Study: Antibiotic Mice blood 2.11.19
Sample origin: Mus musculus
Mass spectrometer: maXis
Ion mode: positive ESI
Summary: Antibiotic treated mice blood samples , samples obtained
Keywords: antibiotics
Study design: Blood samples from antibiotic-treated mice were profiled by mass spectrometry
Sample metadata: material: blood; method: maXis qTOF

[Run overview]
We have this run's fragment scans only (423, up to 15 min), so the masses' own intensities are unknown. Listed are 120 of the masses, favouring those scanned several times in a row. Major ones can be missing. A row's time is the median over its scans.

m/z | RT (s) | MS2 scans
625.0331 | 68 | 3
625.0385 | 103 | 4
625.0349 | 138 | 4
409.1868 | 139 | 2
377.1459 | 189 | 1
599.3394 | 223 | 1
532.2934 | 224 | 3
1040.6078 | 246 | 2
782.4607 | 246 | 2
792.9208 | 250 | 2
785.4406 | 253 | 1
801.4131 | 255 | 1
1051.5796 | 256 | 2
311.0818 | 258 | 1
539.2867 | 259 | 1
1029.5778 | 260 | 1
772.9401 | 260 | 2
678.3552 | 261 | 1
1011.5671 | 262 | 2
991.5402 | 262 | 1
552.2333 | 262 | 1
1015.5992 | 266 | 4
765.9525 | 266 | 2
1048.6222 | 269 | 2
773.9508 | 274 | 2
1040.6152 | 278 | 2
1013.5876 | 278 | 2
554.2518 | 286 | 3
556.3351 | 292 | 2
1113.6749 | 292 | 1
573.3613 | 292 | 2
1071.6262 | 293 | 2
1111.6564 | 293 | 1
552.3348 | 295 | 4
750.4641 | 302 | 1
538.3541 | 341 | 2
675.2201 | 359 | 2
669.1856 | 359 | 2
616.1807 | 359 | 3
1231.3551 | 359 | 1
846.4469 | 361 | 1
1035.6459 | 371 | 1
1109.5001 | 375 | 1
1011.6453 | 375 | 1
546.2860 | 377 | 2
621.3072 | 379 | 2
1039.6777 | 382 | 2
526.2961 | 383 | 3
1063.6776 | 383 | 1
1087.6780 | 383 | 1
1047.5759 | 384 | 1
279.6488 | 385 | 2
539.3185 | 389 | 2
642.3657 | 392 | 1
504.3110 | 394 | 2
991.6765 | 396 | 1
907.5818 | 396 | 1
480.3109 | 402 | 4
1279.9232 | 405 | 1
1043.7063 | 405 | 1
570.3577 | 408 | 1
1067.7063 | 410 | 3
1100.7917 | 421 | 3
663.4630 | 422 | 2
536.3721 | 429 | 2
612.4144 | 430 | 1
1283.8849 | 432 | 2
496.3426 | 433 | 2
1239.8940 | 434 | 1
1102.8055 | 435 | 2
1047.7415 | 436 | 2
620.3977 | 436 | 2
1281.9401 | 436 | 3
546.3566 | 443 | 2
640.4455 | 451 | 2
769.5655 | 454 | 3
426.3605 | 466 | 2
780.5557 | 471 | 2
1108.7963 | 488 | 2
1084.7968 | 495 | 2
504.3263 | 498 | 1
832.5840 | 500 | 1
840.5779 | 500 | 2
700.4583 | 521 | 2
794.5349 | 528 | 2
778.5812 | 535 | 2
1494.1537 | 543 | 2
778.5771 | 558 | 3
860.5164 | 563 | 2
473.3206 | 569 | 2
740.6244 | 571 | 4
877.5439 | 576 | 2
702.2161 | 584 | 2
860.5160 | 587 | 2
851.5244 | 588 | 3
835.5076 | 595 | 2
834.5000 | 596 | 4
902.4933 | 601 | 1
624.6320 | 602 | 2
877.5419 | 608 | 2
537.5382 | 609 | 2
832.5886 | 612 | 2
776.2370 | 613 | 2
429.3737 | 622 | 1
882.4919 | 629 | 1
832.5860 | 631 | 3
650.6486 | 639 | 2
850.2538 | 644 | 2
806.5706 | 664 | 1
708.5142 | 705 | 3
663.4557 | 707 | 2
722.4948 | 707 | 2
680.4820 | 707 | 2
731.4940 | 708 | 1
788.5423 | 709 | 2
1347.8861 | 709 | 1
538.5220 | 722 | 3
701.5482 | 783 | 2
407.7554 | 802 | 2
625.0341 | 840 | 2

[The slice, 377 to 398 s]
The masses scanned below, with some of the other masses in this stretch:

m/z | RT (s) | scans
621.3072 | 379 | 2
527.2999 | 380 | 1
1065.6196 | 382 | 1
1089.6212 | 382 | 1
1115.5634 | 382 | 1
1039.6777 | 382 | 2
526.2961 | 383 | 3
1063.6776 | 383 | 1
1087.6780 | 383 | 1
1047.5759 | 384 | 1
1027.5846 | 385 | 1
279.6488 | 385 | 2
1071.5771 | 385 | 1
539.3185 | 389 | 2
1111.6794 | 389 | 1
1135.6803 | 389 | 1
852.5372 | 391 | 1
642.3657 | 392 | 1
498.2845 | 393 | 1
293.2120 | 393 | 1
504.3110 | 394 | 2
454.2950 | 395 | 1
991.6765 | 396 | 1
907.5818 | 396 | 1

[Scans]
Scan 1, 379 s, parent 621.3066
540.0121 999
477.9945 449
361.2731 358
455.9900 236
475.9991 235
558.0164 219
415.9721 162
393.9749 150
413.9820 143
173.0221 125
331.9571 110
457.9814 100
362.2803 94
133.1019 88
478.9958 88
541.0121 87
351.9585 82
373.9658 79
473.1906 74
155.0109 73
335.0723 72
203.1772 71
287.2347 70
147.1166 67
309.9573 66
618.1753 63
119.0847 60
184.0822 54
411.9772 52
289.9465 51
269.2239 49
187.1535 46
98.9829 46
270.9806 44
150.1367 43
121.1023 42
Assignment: Composition C29H50O12P+; not identified further. Some main peaks are unassigned, so the spectrum may be mixed.

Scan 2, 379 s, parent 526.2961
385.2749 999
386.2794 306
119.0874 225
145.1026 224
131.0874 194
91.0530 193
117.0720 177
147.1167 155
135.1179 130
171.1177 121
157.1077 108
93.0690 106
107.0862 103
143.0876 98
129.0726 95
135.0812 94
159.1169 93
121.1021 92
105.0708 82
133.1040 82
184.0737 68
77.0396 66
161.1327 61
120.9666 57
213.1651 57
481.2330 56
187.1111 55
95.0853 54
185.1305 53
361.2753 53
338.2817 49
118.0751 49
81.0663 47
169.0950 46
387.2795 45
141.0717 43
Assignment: Composition C27H45NO7P+; not identified further. Class: Glycerophospholipids.
Peak assignments: 77.0396 = C6H5+ | 91.0530 = C7H7+ | 93.0690 = C7H9+ | 95.0853 = C7H11+ | 105.0708 = C8H9+ | 107.0862 = C8H11+ | 121.1021 = C9H13+ | 135.0812 = C9H11O+ | 135.1179 = C10H15+ | 147.1167 = C11H15+ | 159.1169 = C12H15+ | 161.1327 = C12H17+ | 171.1177 = C13H15+ | 187.1111 = C13H15O+ | 213.1651 = C16H21+ | 361.2753 = C23H37O3+ | 385.2749 = C25H37O3+ | 481.2330 = C25H38O7P+

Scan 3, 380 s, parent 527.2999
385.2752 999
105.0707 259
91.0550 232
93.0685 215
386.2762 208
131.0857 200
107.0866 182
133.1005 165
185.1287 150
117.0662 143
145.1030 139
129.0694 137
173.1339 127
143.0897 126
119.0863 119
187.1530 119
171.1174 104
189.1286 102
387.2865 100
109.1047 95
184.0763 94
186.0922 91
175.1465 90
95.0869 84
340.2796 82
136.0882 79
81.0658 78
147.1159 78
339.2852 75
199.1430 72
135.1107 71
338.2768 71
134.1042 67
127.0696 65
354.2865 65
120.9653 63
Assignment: Composition C27H45NO7P+; not identified further. Class: Glycerophospholipids. The selected precursor is its M+1 isotope peak.

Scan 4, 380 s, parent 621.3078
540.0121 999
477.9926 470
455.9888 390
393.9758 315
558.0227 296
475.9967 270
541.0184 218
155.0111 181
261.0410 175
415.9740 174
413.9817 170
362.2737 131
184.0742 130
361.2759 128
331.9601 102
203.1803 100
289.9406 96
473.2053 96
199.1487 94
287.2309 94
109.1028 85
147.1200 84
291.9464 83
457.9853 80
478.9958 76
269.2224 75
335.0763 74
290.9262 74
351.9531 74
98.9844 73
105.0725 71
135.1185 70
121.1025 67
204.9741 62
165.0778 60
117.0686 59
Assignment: Composition C29H50O12P+; not identified further. Some main peaks are unassigned, so the spectrum may be mixed.

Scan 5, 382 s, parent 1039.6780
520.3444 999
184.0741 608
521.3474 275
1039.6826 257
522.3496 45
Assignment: Tentative composition C52H101N2O14P2+. Some main peaks are unassigned, so the spectrum may be mixed.

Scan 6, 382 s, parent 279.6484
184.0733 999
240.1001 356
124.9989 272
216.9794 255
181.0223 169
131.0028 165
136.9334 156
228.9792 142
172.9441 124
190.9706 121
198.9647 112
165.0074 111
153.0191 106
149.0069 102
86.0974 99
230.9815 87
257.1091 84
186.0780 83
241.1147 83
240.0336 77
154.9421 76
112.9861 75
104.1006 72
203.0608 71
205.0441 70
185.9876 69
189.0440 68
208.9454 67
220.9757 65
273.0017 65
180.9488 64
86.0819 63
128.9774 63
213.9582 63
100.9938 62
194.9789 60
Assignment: Formula: undetermined. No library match.

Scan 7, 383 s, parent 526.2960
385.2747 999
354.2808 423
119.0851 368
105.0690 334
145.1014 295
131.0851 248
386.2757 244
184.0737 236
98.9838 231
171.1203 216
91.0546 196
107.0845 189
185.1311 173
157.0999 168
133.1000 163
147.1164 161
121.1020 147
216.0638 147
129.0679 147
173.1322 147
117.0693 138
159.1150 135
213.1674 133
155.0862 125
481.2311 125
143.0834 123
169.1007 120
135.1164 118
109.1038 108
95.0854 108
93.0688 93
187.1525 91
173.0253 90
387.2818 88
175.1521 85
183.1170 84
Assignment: Composition C27H45NO7P+; not identified further. Class: Glycerophospholipids.
Peak assignments: 91.0546 = C7H7+ | 93.0688 = C7H9+ | 95.0854 = C7H11+ | 98.9838 = H4O4P+ | 105.0690 = C8H9+ | 107.0845 = C8H11+ | 117.0693 = C9H9+ | 119.0851 = C9H11+ | 121.1020 = C9H13+ | 131.0851 = C10H11+ | 133.1000 = C10H13+ | 135.1164 = C10H15+ | 145.1014 = C11H13+ | 147.1164 = C11H15+ | 155.0862 = C12H11+ | 169.1007 = C13H13+ | 173.1322 = C13H17+ | 183.1170 = C14H15+ | 185.1311 = C14H17+ | 354.2808 = C24H36NO+ | 385.2747 = C25H37O3+

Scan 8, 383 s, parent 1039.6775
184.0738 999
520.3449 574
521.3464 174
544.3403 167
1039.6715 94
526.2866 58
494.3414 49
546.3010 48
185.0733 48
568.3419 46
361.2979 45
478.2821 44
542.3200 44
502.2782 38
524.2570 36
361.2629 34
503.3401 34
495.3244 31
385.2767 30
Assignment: Tentative composition C52H101N2O14P2+.

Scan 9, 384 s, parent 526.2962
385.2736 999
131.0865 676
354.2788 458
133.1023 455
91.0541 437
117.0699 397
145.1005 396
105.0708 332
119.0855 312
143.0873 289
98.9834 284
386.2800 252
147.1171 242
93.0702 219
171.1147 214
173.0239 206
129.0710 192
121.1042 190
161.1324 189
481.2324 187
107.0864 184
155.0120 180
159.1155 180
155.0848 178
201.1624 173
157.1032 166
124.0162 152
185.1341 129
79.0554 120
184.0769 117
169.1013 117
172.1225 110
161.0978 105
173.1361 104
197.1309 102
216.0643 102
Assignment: Composition C27H45NO7P+; not identified further. Class: Glycerophospholipids.
Peak assignments: 79.0554 = C6H7+ | 91.0541 = C7H7+ | 93.0702 = C7H9+ | 98.9834 = H4O4P+ | 105.0708 = C8H9+ | 107.0864 = C8H11+ | 117.0699 = C9H9+ | 119.0855 = C9H11+ | 124.0162 = C2H7NO3P+ | 129.0710 = C10H9+ | 131.0865 = C10H11+ | 133.1023 = C10H13+ | 145.1005 = C11H13+ | 147.1171 = C11H15+ | 155.0848 = C12H11+ | 161.1324 = C12H17+ | 169.1013 = C13H13+ | 185.1341 = C14H17+ | 197.1309 = C8H22O3P+ | 201.1624 = C15H21+ | 385.2736 = C25H37O3+ | 386.2800 = C21H41NO3P+ | 481.2324 = C25H38O7P+

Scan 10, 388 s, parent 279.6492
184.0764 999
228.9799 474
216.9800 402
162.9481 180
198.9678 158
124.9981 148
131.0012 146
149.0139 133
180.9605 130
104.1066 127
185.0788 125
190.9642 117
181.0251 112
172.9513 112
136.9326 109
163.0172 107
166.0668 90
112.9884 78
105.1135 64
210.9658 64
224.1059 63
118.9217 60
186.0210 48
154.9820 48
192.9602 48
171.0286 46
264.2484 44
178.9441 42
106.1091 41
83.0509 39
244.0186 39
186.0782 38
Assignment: Formula: undetermined. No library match.

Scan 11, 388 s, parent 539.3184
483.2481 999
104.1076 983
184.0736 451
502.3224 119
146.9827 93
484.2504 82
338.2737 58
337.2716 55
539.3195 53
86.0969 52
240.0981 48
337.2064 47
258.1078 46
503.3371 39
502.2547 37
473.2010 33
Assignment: Small ions: 104.1076 C5H14NO+, 86.0969 C5H12N+. Commonly read as 104.1076 (choline), though other structures fit. Formula: undetermined. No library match.

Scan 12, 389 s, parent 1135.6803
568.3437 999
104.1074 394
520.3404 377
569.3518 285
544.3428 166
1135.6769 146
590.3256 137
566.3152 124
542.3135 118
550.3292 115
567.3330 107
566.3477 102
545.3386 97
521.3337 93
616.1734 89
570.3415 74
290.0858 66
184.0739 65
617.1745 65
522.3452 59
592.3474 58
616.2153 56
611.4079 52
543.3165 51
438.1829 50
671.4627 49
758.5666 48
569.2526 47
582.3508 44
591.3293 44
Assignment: Tentative composition C60H101N2O14P2+. A better scan would help confirm this. Some main peaks are unassigned, so the spectrum may be mixed.

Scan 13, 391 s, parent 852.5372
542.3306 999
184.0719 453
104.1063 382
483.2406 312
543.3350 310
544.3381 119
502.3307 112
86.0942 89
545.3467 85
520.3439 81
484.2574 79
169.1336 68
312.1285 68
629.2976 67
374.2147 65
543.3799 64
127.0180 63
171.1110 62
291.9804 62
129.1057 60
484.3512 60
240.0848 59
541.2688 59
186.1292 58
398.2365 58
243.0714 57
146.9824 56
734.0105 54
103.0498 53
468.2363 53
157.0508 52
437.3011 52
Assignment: Small ions: 104.1063 C5H14NO+, 103.0498 C3H7N2O2+. Commonly read as 104.1063 (choline), though other structures fit. Formula: undetermined. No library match.

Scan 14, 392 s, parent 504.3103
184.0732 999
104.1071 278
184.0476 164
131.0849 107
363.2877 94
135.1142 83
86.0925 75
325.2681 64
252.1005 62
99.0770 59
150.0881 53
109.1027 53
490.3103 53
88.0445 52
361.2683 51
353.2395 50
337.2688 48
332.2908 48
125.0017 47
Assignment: Composition C25H47NO7P+; not identified further. Class: Glycerophospholipids. A better scan would help confirm this.
Peak assignments: 104.1071 = C5H14NO+ | 131.0849 = C10H11+ | 363.2877 = C23H39O3+

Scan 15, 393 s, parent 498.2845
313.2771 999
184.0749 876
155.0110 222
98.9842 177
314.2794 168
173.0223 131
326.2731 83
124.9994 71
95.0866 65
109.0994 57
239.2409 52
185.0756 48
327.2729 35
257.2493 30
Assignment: Composition C22H45NO9P+; not identified further. Class: Glycerophospholipids.
Peak assignments: 95.0866 = C7H11+ | 98.9842 = H4O4P+ | 124.9994 = C2H6O4P+ | 155.0110 = C3H8O5P+

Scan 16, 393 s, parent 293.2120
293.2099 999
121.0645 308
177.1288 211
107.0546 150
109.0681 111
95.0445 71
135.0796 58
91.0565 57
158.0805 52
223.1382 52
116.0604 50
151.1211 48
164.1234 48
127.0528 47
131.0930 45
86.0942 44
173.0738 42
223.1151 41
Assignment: Tentative composition C18H29O3+.

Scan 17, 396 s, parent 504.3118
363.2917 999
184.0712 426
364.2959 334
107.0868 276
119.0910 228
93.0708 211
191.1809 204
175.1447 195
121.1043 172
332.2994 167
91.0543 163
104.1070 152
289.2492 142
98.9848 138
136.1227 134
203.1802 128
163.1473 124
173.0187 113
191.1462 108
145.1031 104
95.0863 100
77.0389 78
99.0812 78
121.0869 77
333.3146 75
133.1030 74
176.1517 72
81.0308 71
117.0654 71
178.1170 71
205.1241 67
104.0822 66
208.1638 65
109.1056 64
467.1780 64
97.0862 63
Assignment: Composition C25H47NO7P+; not identified further. Class: Glycerophospholipids.
Peak assignments: 77.0389 = C6H5+ | 91.0543 = C7H7+ | 93.0708 = C7H9+ | 95.0863 = C7H11+ | 98.9848 = H4O4P+ | 99.0812 = C6H11O+ | 104.1070 = C5H14NO+ | 107.0868 = C8H11+ | 121.0869 = C5H13O3+ | 163.1473 = C12H19+ | 191.1809 = C14H23+ | 203.1802 = C15H23+ | 205.1241 = C13H17O2+ | 333.3146 = C23H41O+ | 363.2917 = C23H39O3+

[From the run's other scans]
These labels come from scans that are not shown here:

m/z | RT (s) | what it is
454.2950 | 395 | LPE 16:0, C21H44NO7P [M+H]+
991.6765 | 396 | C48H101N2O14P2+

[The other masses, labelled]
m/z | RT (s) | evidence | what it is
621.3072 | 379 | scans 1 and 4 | probably C29H50O12P+ (the spectrum may be mixed)
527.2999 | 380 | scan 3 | perhaps an isotope peak of C27H45NO7P+
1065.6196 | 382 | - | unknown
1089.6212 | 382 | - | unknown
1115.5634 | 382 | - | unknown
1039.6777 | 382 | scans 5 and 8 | tentatively C52H101N2O14P2+ (the spectrum may be mixed)
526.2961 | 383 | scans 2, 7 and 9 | C27H45NO7P+
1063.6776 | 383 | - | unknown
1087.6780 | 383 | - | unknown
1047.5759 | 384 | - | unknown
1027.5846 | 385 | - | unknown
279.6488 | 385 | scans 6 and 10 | unknown
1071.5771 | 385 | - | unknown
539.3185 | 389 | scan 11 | unknown
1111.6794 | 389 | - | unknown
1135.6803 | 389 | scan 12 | tentatively C60H101N2O14P2+ (the spectrum may be mixed)
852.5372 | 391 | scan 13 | unknown
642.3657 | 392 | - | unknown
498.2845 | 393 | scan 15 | C22H45NO9P+
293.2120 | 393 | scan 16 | tentatively C18H29O3+
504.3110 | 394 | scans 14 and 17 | probably C25H47NO7P+
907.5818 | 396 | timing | probably [2M+H]+ of the molecule that gives 454.2950 (LPE 16:0)

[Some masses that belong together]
- At 395 s, 2 masses probably come from one molecule, LPE 16:0 (C21H44NO7P): 454.2950 [M+H]+ and 907.5818 [2M+H]+.